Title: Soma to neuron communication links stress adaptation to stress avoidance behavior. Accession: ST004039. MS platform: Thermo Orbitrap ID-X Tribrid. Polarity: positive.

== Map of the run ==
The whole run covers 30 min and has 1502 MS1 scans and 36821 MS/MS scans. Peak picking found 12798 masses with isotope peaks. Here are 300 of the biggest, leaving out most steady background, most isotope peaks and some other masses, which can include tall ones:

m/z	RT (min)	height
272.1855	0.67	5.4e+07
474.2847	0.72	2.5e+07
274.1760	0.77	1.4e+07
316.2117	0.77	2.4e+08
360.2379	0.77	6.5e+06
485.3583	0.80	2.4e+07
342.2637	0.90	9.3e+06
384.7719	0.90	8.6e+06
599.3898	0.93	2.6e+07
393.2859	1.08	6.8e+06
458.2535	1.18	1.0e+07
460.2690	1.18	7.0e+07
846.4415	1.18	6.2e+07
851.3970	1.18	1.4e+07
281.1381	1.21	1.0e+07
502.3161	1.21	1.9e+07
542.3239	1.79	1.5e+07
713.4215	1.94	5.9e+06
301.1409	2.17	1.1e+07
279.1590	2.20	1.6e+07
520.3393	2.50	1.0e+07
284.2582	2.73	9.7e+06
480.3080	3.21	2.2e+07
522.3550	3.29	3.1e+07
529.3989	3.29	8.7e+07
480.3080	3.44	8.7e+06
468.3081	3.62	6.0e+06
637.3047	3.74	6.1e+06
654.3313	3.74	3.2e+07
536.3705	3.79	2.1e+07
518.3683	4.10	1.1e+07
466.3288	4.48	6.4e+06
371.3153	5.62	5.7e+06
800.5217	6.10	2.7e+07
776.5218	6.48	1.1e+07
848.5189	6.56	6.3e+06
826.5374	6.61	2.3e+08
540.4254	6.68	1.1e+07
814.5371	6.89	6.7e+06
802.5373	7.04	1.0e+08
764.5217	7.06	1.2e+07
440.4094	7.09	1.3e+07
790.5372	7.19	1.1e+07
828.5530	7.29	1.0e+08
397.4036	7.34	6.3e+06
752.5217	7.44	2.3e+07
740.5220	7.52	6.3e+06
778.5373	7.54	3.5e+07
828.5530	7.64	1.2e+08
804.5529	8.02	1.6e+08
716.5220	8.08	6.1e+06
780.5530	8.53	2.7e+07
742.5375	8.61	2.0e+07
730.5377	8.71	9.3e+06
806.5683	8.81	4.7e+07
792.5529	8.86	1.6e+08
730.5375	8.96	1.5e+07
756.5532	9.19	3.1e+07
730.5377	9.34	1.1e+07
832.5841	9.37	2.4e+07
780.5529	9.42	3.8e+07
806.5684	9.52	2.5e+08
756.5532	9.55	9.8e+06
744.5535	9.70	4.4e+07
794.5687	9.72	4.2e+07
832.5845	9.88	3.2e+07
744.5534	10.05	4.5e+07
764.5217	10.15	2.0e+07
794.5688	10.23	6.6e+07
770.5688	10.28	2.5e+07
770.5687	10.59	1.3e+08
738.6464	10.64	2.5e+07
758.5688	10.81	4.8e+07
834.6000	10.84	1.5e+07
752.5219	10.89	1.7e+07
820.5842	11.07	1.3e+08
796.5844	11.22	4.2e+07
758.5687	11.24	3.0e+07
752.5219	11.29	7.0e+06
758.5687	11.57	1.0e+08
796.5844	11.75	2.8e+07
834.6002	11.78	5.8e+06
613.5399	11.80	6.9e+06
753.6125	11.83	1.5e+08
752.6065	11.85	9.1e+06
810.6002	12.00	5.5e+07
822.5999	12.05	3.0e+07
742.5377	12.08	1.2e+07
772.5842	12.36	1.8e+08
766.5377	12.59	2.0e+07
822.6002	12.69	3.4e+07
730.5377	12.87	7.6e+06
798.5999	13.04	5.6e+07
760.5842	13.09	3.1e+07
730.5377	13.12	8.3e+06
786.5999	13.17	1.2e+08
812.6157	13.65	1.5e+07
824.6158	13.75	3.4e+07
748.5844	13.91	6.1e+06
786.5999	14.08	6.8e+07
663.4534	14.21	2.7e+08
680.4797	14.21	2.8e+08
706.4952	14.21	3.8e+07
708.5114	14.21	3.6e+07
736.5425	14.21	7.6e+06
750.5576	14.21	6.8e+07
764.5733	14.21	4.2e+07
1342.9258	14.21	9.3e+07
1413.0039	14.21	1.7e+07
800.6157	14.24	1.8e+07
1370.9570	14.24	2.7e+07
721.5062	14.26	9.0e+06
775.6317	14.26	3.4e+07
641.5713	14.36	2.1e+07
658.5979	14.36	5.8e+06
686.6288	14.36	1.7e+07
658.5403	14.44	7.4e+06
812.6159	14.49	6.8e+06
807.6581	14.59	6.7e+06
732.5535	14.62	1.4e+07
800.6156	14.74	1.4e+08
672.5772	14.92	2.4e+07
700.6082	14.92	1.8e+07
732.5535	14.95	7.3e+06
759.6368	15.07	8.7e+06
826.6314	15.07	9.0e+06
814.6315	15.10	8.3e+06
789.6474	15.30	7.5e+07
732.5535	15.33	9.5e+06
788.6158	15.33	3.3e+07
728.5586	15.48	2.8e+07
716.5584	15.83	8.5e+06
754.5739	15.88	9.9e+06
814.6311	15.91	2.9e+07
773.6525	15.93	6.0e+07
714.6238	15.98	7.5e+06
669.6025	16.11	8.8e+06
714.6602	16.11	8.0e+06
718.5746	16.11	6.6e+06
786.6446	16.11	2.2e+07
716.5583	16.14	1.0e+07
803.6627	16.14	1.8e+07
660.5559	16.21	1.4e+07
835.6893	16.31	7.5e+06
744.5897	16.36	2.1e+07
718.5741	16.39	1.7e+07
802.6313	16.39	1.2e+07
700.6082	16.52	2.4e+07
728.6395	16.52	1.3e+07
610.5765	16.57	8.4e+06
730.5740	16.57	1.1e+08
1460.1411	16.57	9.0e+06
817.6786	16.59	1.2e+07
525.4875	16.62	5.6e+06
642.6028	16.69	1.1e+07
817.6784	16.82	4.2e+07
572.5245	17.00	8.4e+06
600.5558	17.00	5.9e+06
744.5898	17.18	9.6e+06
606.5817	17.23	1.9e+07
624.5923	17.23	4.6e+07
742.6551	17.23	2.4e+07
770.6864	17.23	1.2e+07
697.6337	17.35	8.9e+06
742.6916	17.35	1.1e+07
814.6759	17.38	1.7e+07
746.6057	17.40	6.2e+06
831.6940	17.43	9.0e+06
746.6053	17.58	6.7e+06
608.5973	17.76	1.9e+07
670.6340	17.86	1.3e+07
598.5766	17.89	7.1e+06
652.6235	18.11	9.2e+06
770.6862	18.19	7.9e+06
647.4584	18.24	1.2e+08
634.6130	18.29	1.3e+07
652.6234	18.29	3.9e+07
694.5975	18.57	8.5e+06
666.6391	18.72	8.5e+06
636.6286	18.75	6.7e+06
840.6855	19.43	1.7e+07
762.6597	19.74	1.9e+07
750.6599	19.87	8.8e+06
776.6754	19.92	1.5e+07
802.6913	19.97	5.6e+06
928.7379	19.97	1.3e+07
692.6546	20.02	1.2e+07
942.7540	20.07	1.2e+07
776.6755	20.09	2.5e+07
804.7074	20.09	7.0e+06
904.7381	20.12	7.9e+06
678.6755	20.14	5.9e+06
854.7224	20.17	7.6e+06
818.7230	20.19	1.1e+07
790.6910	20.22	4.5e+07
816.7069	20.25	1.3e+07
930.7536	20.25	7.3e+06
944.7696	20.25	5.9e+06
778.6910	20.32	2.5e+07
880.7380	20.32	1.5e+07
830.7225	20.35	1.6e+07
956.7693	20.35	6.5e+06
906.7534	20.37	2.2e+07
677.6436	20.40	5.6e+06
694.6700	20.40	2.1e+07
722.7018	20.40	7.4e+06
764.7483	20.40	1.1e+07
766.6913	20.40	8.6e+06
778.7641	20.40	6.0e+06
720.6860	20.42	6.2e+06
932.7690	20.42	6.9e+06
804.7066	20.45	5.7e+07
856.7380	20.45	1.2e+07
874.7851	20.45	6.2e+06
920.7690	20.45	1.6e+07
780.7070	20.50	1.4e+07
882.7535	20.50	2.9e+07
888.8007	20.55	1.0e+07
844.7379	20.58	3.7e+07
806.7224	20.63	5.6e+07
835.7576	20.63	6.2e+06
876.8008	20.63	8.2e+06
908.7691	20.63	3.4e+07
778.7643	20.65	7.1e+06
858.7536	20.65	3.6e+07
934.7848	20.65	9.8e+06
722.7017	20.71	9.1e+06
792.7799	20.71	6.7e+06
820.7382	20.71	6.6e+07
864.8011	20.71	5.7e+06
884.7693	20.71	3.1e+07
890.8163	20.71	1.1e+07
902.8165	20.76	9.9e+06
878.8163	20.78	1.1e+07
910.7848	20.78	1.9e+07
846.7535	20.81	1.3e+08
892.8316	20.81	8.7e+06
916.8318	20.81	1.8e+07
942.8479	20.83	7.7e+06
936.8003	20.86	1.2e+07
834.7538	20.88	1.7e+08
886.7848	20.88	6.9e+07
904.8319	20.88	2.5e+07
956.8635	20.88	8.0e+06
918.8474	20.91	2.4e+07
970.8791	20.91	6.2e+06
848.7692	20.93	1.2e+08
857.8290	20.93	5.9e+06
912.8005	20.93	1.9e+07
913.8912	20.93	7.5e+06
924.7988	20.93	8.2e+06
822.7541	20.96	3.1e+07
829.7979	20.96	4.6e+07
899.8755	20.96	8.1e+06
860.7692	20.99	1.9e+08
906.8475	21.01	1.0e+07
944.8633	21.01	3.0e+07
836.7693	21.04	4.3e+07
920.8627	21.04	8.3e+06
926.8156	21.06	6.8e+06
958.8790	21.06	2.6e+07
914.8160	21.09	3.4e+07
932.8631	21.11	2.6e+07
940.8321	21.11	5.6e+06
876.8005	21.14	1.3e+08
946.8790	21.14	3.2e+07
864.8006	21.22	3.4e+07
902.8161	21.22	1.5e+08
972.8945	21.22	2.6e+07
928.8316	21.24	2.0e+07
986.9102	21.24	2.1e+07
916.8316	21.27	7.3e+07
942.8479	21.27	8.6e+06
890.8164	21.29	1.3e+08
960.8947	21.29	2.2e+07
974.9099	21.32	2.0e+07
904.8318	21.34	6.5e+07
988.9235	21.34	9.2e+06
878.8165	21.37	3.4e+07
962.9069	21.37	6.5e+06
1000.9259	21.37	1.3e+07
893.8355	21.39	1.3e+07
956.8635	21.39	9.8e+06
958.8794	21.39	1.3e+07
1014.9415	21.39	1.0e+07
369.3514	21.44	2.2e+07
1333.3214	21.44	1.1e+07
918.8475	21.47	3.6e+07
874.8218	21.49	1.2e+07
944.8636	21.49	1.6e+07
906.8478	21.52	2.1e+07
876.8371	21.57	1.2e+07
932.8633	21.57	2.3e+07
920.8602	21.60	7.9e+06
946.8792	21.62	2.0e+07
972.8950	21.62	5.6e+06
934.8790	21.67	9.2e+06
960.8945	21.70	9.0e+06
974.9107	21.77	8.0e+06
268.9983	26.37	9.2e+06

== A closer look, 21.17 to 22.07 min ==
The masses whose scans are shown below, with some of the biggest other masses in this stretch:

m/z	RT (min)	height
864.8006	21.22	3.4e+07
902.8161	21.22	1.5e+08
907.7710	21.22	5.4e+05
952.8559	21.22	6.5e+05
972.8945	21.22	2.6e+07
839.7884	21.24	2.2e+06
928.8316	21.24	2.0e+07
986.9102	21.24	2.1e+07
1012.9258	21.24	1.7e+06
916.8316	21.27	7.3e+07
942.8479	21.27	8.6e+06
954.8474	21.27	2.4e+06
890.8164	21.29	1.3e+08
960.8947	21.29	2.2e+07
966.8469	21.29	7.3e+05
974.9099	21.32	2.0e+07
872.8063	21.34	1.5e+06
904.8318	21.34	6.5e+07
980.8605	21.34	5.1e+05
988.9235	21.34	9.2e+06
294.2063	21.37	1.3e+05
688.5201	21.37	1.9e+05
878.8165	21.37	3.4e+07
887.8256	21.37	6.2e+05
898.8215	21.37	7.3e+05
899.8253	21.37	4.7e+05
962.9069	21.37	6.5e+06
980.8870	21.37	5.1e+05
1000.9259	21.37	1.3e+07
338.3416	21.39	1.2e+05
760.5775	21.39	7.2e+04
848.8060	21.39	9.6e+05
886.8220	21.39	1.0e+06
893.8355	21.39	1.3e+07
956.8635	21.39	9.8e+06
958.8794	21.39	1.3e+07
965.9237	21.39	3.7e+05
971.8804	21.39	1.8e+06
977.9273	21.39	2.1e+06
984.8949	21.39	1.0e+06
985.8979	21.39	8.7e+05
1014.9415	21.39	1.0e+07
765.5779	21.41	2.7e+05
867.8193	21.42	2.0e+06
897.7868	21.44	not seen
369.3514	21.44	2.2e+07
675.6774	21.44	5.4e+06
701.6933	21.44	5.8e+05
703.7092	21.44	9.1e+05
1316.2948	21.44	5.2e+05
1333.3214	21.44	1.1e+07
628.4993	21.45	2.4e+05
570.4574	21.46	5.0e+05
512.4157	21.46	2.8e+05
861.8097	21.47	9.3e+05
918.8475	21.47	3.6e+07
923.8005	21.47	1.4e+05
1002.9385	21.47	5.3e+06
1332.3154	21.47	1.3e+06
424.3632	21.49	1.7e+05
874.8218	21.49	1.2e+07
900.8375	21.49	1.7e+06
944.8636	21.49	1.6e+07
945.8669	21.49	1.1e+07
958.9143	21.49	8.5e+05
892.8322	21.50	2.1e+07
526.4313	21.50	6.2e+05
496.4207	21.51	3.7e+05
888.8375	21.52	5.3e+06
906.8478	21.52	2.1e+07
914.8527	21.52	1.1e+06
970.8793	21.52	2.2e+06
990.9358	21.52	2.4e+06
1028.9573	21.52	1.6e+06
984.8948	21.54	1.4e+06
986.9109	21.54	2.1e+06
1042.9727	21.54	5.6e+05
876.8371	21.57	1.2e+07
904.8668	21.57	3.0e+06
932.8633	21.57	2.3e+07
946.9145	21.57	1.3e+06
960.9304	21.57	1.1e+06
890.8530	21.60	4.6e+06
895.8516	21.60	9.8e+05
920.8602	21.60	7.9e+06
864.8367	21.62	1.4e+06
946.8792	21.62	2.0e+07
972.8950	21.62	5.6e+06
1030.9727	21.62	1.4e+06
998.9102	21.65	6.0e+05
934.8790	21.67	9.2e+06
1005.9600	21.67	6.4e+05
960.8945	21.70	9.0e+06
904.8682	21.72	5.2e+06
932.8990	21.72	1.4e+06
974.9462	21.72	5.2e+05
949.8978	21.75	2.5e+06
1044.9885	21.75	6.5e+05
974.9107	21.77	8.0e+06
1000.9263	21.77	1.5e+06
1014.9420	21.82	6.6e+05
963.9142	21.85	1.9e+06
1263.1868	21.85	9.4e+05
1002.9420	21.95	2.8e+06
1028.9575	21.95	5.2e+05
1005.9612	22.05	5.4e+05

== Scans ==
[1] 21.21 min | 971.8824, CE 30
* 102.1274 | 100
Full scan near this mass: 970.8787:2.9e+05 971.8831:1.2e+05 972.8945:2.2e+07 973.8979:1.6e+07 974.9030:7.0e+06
Ion formula probably C62H116NO6+. What was isolated is the M+1 isotope of that ion. Confidence 0.85.

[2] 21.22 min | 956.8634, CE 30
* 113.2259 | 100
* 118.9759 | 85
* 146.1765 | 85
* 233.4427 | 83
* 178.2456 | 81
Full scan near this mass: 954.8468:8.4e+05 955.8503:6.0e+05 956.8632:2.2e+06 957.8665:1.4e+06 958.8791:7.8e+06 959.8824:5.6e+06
Ion formula probably C61H114NO6+. This scan alone may not settle the call. Much of the strong signal is not assigned to this ion.

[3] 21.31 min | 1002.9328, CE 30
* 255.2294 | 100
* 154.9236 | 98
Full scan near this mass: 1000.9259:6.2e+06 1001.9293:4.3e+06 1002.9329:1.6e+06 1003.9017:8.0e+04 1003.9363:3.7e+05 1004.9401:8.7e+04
Ion formula probably C64H122NO6+. What was isolated is the M+2 isotope of that ion.

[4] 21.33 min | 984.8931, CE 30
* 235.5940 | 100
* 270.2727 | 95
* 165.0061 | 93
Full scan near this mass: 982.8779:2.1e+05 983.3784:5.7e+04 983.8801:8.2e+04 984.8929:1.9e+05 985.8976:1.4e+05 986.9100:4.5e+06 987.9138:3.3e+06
Ion formula probably C63H118NO6+. This scan alone may not settle the call. Much of the strong signal is not assigned to this ion.

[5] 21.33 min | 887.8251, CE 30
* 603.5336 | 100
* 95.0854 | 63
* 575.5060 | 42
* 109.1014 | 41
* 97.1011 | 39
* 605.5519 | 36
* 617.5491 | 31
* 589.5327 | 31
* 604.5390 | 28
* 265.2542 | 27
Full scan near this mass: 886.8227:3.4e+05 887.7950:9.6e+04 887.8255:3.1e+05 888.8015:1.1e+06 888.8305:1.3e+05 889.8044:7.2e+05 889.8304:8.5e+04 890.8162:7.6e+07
Ion formula probably C57H108NO5+.

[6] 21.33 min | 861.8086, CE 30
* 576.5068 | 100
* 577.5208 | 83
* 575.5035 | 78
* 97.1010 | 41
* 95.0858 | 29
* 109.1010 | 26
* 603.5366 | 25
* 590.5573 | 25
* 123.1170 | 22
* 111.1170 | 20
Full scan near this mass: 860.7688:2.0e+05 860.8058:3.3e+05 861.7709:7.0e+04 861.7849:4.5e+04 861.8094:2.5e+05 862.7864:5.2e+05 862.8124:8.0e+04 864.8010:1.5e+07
Ion formula probably C55H106NO5+. What was isolated is the M+1 isotope of that ion.

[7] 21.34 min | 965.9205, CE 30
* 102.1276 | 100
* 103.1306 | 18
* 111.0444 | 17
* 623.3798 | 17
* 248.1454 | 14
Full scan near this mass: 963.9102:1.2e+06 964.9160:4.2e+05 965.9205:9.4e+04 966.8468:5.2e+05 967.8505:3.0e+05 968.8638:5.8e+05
The ion is C60H121N2O6+. Another ion of the same compound would help confirm this. Confidence 0.92.
Peak formulas, by exact mass: m/z 111.0444 C6H7O2+ | m/z 102.1276 C6H16N+

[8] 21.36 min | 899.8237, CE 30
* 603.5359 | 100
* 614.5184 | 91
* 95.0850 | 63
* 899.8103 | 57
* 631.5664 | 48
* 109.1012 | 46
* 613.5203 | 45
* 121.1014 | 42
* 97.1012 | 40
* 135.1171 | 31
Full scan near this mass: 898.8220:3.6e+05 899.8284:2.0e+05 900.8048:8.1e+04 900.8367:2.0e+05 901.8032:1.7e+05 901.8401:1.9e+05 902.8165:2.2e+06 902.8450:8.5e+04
By mass alone: 121.1014 C9H13+, 109.1012 C8H13+, 97.1012 C7H13+, 95.0850 C7H11+. Formula: undetermined. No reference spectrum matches.

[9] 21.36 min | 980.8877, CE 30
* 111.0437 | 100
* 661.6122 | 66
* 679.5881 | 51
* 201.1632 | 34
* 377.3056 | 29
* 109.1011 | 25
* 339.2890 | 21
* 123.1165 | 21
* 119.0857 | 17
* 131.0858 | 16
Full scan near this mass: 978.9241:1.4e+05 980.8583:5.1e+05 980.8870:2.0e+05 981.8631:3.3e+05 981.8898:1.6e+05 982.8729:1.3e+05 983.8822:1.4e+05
[M+NH4]+ of C60H114O8; a weak lead is CCCCCCCCCCCCCCCCCC(=O)OCC(O)C1OCC(OC(=O)CCCCCCCCCCCCCCCCC)C1OC(=O)CCCCCCCCCCCCCCCCC or something close to it. Confidence 0.52. Class: Carboxylic acids and derivatives. This scan alone may not settle the call. The spectrum may be mixed.
Peak formulas, by exact mass: m/z 661.6122 C43H81O4+ | m/z 339.2890 C21H39O3+ | m/z 201.1632 C15H21+ | m/z 131.0858 C10H11+ | m/z 123.1165 C9H15+ | m/z 119.0857 C9H11+ | m/z 111.0437 C6H7O2+ | m/z 109.1011 C8H13+

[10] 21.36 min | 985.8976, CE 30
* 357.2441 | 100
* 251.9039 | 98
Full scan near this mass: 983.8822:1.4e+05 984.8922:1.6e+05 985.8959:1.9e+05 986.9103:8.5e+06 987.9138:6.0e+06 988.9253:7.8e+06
Ion formula probably C63H118NO6+. What was isolated is the M+1 isotope of that ion. Confidence 0.70.

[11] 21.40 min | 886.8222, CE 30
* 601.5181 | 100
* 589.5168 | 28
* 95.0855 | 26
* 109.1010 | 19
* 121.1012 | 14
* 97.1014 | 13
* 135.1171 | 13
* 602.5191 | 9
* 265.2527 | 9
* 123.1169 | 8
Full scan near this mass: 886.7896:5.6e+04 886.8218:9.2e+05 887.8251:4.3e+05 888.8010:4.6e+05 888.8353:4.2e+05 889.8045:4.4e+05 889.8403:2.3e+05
Likely formula C57H104O5 ([M+NH4]+, ion C57H108NO5+). Confidence 0.93.
Peak formulas, by exact mass: m/z 601.5181 C39H69O4+ | m/z 589.5168 C38H69O4+ | m/z 265.2527 C18H33O+ | m/z 135.1171 C10H15+ | m/z 123.1169 C9H15+ | m/z 121.1012 C9H13+ | m/z 109.1010 C8H13+ | m/z 97.1014 C7H13+ | m/z 95.0855 C7H11+

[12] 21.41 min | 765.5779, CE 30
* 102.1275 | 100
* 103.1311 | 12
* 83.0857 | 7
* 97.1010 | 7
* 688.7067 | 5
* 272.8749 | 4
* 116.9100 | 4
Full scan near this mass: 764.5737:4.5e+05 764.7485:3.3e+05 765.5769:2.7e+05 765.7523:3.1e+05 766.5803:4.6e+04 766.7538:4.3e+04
By mass alone: 102.1275 C6H16N+, 97.1010 C7H13+, 83.0857 C6H11+. Formula: undetermined. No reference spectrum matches. The spectrum may be mixed.

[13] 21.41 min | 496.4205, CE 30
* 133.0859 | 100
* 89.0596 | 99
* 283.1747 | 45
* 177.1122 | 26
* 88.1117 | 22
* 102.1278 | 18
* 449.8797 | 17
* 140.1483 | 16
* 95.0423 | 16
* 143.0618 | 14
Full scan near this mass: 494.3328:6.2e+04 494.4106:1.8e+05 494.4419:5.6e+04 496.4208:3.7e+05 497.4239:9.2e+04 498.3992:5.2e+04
The ion is C26H58NO7+. Confidence 0.92.
Peak formulas, by exact mass: m/z 283.1747 C12H27O7+

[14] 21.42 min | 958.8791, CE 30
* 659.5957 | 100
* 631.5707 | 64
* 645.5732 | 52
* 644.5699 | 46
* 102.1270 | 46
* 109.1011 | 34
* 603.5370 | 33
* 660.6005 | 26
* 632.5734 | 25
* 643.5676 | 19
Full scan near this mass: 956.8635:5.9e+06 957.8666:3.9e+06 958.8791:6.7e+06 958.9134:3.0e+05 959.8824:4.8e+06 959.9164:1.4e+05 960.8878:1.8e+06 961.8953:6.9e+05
The ion is C61H116NO6+. Confidence 1.00.
Peak formulas, by exact mass: m/z 659.5957 C43H79O4+ | m/z 109.1011 C8H13+

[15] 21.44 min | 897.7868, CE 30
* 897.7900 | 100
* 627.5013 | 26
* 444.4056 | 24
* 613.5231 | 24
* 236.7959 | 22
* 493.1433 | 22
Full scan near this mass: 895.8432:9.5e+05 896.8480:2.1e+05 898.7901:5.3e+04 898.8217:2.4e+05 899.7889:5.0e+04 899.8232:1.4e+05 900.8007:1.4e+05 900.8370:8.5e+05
The ion is C56H106NaO6+. Another ion of the same compound would help confirm this.

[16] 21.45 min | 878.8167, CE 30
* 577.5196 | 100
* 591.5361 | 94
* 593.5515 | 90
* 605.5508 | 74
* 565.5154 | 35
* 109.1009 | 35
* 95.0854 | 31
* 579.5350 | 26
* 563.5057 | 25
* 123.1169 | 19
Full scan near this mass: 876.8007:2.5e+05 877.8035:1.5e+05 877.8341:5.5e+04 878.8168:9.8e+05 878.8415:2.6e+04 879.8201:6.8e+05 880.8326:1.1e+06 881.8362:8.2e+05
triacylglycerol; TG 52:1; C55H104O6; [M+NH4]+. Only the total of carbons and double bonds is known.
Peak formulas, by exact mass: m/z 605.5508 C39H73O4+ | m/z 579.5350 C37H71O4+ | m/z 577.5196 C37H69O4+ | m/z 123.1169 C9H15+ | m/z 109.1009 C8H13+ | m/z 95.0854 C7H11+

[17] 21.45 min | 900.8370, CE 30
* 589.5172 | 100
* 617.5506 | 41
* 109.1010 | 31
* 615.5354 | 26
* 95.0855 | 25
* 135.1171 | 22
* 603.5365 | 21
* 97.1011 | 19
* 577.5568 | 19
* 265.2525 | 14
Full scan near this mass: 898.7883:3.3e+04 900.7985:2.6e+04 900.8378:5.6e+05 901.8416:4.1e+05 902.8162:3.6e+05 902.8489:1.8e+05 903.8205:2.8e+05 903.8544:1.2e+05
The ion is C58H110NO5+. Another ion of the same compound would help confirm this. Confidence 0.96.
Peak formulas, by exact mass: m/z 617.5506 C40H73O4+ | m/z 589.5172 C38H69O4+ | m/z 265.2525 C18H33O+ | m/z 135.1171 C10H15+ | m/z 109.1010 C8H13+ | m/z 97.1011 C7H13+ | m/z 95.0855 C7H11+

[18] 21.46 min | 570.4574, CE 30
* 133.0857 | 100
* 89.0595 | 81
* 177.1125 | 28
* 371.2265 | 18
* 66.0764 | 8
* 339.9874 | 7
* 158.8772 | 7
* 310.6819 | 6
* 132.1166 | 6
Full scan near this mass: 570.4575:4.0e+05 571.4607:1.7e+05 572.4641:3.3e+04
Likely formula C29H60O9 ([M+NH4]+, ion C29H64NO9+). Confidence 0.94. Class: Organooxygen compounds.
Chance of each structure for C29H60O9 [M+NH4]+: CCCCCCCCCCCC(C)OCCOCCOCCOCCOCCOCCOCCOCCO (0.26) | CCCCCCCCCCCCCOCCOCCOCCOCCOCCOCCOCCOCCO (0.14) | CCCCCCCCCCC(CC)OCCOCCOCCOCCOCCOCCOCCOCCO (in silico) (0.04) | CCCCCCC(CCCCCC)OCCOCCOCCOCCOCCOCCOCCOCCO (in silico) (0.03) | something else (0.53)
Peak formulas, by exact mass: m/z 371.2265 C16H35O9+ | m/z 177.1125 C8H17O4+ | m/z 133.0857 C6H13O3+ | m/z 89.0595 C4H9O2+

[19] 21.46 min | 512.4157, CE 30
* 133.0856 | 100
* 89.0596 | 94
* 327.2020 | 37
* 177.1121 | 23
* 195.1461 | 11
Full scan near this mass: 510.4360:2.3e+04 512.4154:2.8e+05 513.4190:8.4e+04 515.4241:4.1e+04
Likely formula C26H54O8 ([M+NH4]+, ion C26H58NO8+). Confidence 0.96. Class: Organooxygen compounds.
Peak formulas, by exact mass: m/z 177.1121 C8H17O4+ | m/z 133.0856 C6H13O3+ | m/z 89.0596 C4H9O2+

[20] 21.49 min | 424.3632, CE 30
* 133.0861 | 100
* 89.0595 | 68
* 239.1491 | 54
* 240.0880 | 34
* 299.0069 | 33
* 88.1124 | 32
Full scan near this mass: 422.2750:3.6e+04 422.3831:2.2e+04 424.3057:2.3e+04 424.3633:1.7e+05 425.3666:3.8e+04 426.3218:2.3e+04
The ion is C22H50NO6+. Confidence 0.98.
Peak formulas, by exact mass: m/z 239.1491 C10H23O6+

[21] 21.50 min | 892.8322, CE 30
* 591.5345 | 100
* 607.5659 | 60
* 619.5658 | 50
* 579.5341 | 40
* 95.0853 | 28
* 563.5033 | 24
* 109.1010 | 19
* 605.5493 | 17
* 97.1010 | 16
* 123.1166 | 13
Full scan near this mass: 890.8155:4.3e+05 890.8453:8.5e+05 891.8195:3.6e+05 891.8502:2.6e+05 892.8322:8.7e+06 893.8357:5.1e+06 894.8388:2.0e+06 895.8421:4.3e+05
[M+NH4]+ of TG 53:1, C56H106O6 (rule-based lipid annotation). Sum composition; the individual chains are not resolved.
Peak formulas, by exact mass: m/z 619.5658 C40H75O4+ | m/z 607.5659 C39H75O4+ | m/z 605.5493 C39H73O4+ | m/z 591.5345 C38H71O4+ | m/z 579.5341 C37H71O4+ | m/z 563.5033 C36H67O4+ | m/z 123.1166 C9H15+ | m/z 109.1010 C8H13+ | m/z 97.1010 C7H13+ | m/z 95.0853 C7H11+

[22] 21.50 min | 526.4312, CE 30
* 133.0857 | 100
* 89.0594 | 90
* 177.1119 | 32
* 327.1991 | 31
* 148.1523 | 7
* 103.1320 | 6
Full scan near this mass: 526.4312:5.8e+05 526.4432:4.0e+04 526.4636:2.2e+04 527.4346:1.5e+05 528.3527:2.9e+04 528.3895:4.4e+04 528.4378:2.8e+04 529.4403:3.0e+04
Likely formula C27H56O8 ([M+NH4]+, ion C27H60NO8+). Confidence 0.98. Class: Organooxygen compounds.
Chance of each structure for C27H56O8 [M+NH4]+: CCCCCCCCCCCCCOCCOCCOCCOCCOCCOCCOCCO (0.19) | CCCCCCCCCCCC(C)OCCOCCOCCOCCOCCOCCOCCO (in silico) (0.10) | something else (0.71)

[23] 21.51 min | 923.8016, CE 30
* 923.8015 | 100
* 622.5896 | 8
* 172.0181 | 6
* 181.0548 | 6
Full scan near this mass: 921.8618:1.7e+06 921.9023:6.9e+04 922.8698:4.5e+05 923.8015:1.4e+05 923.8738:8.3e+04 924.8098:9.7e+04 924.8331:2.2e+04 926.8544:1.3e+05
Ion formula probably C58H108NaO6+. Another ion of the same compound would help confirm this.

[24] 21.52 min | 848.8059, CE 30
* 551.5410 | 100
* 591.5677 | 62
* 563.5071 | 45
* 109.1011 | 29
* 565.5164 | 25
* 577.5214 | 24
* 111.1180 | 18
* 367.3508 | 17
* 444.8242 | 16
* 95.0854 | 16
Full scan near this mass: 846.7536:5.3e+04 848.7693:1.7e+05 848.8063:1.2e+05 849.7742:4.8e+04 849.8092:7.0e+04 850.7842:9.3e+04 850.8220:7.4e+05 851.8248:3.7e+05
Ion formula probably C54H106NO5+. The spectrum may be mixed.

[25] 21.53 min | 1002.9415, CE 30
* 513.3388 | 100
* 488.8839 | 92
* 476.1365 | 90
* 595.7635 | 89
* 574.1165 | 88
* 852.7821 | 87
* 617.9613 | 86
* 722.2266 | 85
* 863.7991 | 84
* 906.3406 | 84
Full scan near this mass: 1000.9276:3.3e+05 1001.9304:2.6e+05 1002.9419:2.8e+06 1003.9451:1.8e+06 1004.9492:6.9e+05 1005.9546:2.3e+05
Ion formula probably C64H124NO6+. Much of the strong signal is not assigned to this ion.

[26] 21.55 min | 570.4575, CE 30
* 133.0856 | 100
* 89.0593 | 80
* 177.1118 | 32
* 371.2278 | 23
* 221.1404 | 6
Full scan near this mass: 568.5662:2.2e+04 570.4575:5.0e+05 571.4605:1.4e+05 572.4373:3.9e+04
Likely formula C29H60O9 ([M+NH4]+, ion C29H64NO9+). Confidence 0.96.
Chance of each structure for C29H60O9 [M+NH4]+: CCCCCCCCCCCC(C)OCCOCCOCCOCCOCCOCCOCCOCCO (0.26) | CCCCCCCCCCCCCOCCOCCOCCOCCOCCOCCOCCOCCO (0.14) | CCCCCCCCCCC(CC)OCCOCCOCCOCCOCCOCCOCCOCCO (in silico) (0.04) | CCCCCCC(CCCCCC)OCCOCCOCCOCCOCCOCCOCCOCCO (in silico) (0.03) | something else (0.53)
Peak formulas, by exact mass: m/z 371.2278 C16H35O9+ | m/z 177.1118 C8H17O4+ | m/z 133.0856 C6H13O3+ | m/z 89.0593 C4H9O2+

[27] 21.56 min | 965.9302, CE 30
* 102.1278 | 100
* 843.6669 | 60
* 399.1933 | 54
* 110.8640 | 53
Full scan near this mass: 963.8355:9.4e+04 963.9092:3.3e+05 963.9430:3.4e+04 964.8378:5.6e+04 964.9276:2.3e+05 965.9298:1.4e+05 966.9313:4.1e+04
Ion formula probably C61H122NO6+. What was isolated is the M+1 isotope of that ion.

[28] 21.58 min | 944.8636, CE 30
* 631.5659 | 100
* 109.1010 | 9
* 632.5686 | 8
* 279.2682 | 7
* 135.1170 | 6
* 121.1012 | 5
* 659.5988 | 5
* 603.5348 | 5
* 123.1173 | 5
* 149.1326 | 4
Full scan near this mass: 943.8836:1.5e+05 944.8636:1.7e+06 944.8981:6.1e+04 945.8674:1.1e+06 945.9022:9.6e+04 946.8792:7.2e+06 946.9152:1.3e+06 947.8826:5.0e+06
triacylglycerol; TG 57:3; C60H110O6; [M+NH4]+.
Peak formulas, by exact mass: m/z 631.5659 C41H75O4+ | m/z 603.5348 C39H71O4+ | m/z 279.2682 C19H35O+ | m/z 149.1326 C11H17+ | m/z 135.1170 C10H15+ | m/z 123.1173 C9H15+ | m/z 121.1012 C9H13+ | m/z 109.1010 C8H13+

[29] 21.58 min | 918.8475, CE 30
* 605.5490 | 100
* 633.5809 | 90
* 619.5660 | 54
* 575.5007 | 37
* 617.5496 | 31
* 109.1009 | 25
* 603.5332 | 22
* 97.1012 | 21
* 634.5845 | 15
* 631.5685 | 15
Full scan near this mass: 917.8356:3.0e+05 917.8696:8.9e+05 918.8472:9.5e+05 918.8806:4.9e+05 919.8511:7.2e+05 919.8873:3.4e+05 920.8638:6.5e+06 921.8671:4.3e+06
triacylglycerol; TG 55:2; C58H108O6; [M+NH4]+.
Peak formulas, by exact mass: m/z 633.5809 C41H77O4+ | m/z 619.5660 C40H75O4+ | m/z 617.5496 C40H73O4+ | m/z 605.5490 C39H73O4+ | m/z 603.5332 C39H71O4+ | m/z 575.5007 C37H67O4+ | m/z 109.1009 C8H13+ | m/z 97.1012 C7H13+

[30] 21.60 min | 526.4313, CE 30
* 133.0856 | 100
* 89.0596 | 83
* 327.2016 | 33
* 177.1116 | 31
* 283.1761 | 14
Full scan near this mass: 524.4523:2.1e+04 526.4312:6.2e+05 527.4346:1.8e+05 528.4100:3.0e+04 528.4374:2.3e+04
Likely formula C27H56O8 ([M+NH4]+, ion C27H60NO8+). Confidence 0.99.
Chance of each structure for C27H56O8 [M+NH4]+: CCCCCCCCCCCCCOCCOCCOCCOCCOCCOCCOCCO (0.19) | CCCCCCCCCCCC(C)OCCOCCOCCOCCOCCOCCOCCO (in silico) (0.10) | something else (0.71)
Peak formulas, by exact mass: m/z 327.2016 C14H31O8+

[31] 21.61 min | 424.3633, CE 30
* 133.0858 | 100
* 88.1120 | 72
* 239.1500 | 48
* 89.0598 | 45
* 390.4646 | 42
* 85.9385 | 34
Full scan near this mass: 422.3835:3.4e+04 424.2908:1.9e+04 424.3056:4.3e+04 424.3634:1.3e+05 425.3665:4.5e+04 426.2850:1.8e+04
The ion is C22H50NO6+. This scan alone may not settle the call. Confidence 0.93.

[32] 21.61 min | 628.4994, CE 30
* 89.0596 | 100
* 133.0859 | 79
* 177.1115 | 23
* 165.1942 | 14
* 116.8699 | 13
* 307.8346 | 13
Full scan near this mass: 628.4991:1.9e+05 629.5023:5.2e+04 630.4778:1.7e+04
[M+NH4]+ of C32H66O10; a weak lead is CCCCCCCCCCCCCCOCCOCCOCCOCCOCCOCCOCCOCCOCCO or something close to it. Confidence 0.64. Class: Organooxygen compounds.
Peak formulas, by exact mass: m/z 177.1115 C8H17O4+ | m/z 133.0859 C6H13O3+ | m/z 89.0596 C4H9O2+

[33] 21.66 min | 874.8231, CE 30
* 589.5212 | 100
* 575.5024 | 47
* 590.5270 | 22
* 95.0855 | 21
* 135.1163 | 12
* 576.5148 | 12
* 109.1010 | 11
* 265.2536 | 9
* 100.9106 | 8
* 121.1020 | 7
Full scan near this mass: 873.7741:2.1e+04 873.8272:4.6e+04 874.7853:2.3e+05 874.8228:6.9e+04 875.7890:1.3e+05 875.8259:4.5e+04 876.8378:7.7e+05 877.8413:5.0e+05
By mass alone: 135.1163 C10H15+, 109.1010 C8H13+, 95.0855 C7H11+. Formula: undetermined. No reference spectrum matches. The spectrum may be mixed.

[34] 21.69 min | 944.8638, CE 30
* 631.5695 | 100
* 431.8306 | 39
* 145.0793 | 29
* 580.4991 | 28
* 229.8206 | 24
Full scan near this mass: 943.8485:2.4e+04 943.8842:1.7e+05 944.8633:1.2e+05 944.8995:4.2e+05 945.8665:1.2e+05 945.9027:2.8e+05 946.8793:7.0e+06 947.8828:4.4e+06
Ion formula probably C60H114NO6+. The spectrum may be mixed.

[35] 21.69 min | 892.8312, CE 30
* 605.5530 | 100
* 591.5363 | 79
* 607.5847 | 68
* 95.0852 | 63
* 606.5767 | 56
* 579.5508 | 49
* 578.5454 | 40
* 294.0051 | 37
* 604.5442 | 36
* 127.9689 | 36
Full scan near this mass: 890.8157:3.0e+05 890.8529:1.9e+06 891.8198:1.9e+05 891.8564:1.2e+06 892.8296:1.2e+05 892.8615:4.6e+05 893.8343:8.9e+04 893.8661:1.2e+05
Ion formula probably C56H110NO6+. The spectrum may be mixed.

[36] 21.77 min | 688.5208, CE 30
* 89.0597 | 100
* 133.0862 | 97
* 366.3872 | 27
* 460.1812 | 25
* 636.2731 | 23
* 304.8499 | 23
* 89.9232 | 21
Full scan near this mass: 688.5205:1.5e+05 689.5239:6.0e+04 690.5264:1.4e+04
[M+NH4]+ of C34H70O12; a weak lead is CCCCCCCCCCCCOCCOCCOCCOCCOCCOCCOCCOCCOCCOCCOCCO or something close to it. This scan alone may not settle the call. Confidence 0.50.
Chance of each structure for C34H70O12 [M+NH4]+: CCCCCCCCCCCCOCCOCCOCCOCCOCCOCCOCCOCCOCCOCCOCCO (0.20) | CCCCCCCOCCOCCOCCOCCOCCOCCOCCOCCOCCOCCOCCOCCCCC (0.03) | CCCCCCOCCOCCOCCOCCOCCOCCOCCOCCOCCOCCOCCOCCCCCC (0.03) | something else (0.74)
Peak formulas, by exact mass: m/z 133.0862 C6H13O3+ | m/z 89.0597 C4H9O2+

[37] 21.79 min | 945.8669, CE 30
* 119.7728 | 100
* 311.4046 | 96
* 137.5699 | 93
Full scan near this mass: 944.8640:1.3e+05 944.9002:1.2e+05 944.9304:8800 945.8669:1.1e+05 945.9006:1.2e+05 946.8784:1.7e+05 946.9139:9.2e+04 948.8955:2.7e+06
Ion formula probably C60H114NO6+. What was isolated is the M+1 isotope of that ion. The spectrum may be mixed.

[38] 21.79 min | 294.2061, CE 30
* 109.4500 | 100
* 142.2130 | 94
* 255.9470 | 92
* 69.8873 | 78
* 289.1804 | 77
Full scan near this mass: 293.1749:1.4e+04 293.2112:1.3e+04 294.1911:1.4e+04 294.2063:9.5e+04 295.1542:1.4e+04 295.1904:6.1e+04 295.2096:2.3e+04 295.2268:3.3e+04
Ion formula probably C17H28NO3+. This scan alone may not settle the call. Much of the strong signal is not assigned to this ion.

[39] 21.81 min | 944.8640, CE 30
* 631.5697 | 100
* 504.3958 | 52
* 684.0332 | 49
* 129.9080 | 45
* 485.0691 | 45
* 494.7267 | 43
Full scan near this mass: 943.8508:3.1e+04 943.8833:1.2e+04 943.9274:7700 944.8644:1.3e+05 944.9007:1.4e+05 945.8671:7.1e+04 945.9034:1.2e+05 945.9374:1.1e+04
Ion formula probably C60H114NO6+. The spectrum may be mixed.

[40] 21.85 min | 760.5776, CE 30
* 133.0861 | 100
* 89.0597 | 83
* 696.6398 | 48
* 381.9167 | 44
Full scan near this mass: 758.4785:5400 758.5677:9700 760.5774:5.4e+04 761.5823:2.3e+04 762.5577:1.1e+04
Likely formula C38H78O13 ([M+NH4]+, ion C38H82NO13+). Confidence 0.72.
Chance of each structure for C38H78O13 [M+NH4]+: CCCCCCCCCCCCCCOCCOCCOCCOCCOCCOCCOCCOCCOCCOCCOCCOCCO (0.18) | CCCCCCCCOCCOCCOCCOCCOCCOCCOCCOCCOCCOCCOCCOCCOCCCCCC (0.04) | CCCCCCCOCCOCCOCCOCCOCCOCCOCCOCCOCCOCCOCCOCCOCCCCCCC (0.04) | something else (0.74)
Peak formulas, by exact mass: m/z 133.0861 C6H13O3+ | m/z 89.0597 C4H9O2+

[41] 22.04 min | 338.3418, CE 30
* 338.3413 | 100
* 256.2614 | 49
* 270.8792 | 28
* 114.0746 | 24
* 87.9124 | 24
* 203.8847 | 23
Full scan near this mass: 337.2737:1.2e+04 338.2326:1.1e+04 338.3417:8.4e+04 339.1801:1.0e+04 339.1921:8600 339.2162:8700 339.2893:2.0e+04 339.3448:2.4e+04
Ion formula probably C22H44NO+. This scan alone may not settle the call.

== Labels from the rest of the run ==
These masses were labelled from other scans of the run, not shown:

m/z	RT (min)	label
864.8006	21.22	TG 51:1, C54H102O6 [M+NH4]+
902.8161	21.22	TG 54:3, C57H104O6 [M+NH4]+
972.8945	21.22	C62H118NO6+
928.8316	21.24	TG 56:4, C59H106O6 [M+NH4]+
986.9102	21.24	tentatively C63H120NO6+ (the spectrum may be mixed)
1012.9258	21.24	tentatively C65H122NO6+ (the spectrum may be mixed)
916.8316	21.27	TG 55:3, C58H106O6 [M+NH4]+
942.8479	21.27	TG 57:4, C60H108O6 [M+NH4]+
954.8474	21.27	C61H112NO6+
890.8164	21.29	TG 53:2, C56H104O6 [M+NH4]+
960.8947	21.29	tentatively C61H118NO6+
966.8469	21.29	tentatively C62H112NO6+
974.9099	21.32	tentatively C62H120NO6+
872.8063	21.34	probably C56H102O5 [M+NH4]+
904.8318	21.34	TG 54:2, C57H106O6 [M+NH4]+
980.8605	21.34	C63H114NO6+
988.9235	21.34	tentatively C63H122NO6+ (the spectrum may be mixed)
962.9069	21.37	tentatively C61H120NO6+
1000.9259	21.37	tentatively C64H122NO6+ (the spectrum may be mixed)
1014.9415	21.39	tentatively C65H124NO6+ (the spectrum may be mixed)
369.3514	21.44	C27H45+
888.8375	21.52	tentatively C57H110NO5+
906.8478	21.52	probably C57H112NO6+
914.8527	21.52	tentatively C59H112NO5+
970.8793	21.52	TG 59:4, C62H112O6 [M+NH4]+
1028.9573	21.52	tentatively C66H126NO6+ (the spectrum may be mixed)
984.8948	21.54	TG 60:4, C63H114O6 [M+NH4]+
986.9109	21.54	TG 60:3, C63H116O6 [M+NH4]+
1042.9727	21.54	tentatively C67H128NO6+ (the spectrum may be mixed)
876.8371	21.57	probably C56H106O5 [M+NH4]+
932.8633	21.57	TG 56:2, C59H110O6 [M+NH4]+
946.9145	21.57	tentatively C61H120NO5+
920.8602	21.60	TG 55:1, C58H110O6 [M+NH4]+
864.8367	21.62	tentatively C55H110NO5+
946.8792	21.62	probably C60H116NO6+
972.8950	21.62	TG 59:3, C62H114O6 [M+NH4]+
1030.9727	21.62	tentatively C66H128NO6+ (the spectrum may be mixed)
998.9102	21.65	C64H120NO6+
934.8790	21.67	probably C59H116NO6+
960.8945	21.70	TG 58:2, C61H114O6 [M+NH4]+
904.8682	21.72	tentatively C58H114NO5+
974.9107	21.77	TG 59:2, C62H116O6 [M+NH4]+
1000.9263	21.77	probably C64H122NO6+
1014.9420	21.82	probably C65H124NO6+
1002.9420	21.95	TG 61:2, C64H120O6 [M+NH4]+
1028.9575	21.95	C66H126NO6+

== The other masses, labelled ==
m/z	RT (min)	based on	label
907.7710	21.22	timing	probably [M+Na]+ of the molecule that gives 902.8161 (TG 54:3)
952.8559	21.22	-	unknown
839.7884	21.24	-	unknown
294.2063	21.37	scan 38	tentatively C17H28NO3+ (the spectrum may be mixed)
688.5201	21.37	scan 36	tentatively CCCCCCCCCCCCOCCOCCOCCOCCOCCOCCOCCOCCOCCOCCOCCO or an isomer, C34H70O12 [M+NH4]+, usually a lab contaminant
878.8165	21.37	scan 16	TG 52:1, C55H104O6 [M+NH4]+
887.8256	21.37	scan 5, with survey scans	probably an isotope peak of 886.8220
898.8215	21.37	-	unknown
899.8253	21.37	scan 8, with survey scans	probably an isotope peak of 898.8215
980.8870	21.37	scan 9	tentatively CCCCCCCCCCCCCCCCCC(=O)OCC(O)C1OCC(OC(=O)CCCCCCCCCCCCCCCCC)C1OC(=O)CCCCCCCCCCCCCCCCC or an isomer, C60H114O8 [M+NH4]+ (the spectrum may be mixed)
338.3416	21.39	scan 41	tentatively C22H44NO+
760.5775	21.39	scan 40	probably C38H78O13 [M+NH4]+
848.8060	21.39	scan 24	tentatively C54H106NO5+ (the spectrum may be mixed)
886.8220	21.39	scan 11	probably C57H104O5 [M+NH4]+
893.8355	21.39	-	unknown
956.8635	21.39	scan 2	tentatively C61H114NO6+ (the spectrum may be mixed)
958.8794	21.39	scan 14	C61H116NO6+
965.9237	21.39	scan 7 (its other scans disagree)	probably C60H121N2O6+
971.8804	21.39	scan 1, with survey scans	probably an isotope peak of 970.8793
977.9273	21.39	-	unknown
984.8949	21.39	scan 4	tentatively C63H118NO6+ (the spectrum may be mixed)
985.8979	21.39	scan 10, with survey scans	probably an isotope peak of 984.8949
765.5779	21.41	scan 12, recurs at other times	unknown (perhaps background, or a peak's tail)
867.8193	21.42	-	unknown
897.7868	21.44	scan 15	probably C56H106NaO6+ (not in the survey scan, so doubtful)
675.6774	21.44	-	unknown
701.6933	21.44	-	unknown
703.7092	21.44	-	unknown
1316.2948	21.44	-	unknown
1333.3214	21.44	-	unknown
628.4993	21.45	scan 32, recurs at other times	tentatively CCCCCCCCCCCCCCOCCOCCOCCOCCOCCOCCOCCOCCOCCO or an isomer, C32H66O10 [M+NH4]+, usually a lab contaminant (perhaps background, or a peak's tail)
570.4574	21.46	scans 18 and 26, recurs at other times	probably C29H60O9 [M+NH4]+ (perhaps background, or a peak's tail)
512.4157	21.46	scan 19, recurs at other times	probably C26H54O8 [M+NH4]+ (perhaps background, or a peak's tail)
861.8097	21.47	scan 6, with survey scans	probably an isotope peak of 860.8061
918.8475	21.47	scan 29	TG 55:2, C58H108O6 [M+NH4]+
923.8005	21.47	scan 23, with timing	probably [M+Na]+ of the molecule that gives 918.8475 (TG 55:2)
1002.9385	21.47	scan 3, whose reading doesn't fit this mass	unknown
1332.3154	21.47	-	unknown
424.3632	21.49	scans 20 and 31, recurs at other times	C22H50NO6+ (perhaps background, or a peak's tail)
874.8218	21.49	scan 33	unknown
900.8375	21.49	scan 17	probably C58H110NO5+
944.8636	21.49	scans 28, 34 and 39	TG 57:3, C60H110O6 [M+NH4]+
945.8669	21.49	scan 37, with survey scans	probably an isotope peak of 944.8636
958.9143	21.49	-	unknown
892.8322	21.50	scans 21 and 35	TG 53:1, C56H106O6 [M+NH4]+
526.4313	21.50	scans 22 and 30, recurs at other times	probably C27H56O8 [M+NH4]+ (perhaps background, or a peak's tail)
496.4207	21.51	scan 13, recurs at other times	C26H58NO7+ (perhaps background, or a peak's tail)
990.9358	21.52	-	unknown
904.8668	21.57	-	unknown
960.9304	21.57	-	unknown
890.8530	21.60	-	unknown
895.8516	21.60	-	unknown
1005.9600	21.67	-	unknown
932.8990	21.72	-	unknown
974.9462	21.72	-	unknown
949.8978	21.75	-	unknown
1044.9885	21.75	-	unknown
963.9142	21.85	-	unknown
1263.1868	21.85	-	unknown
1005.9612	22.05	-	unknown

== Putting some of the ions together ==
- At 21.22 min, 2 masses probably come from one molecule, TG 54:3 (C57H104O6): 902.8161 [M+NH4]+ and 907.7710 [M+Na]+.
- At 21.47 min, 2 masses probably come from one molecule, TG 55:2 (C58H108O6): 918.8475 [M+NH4]+ and 923.8005 [M+Na]+.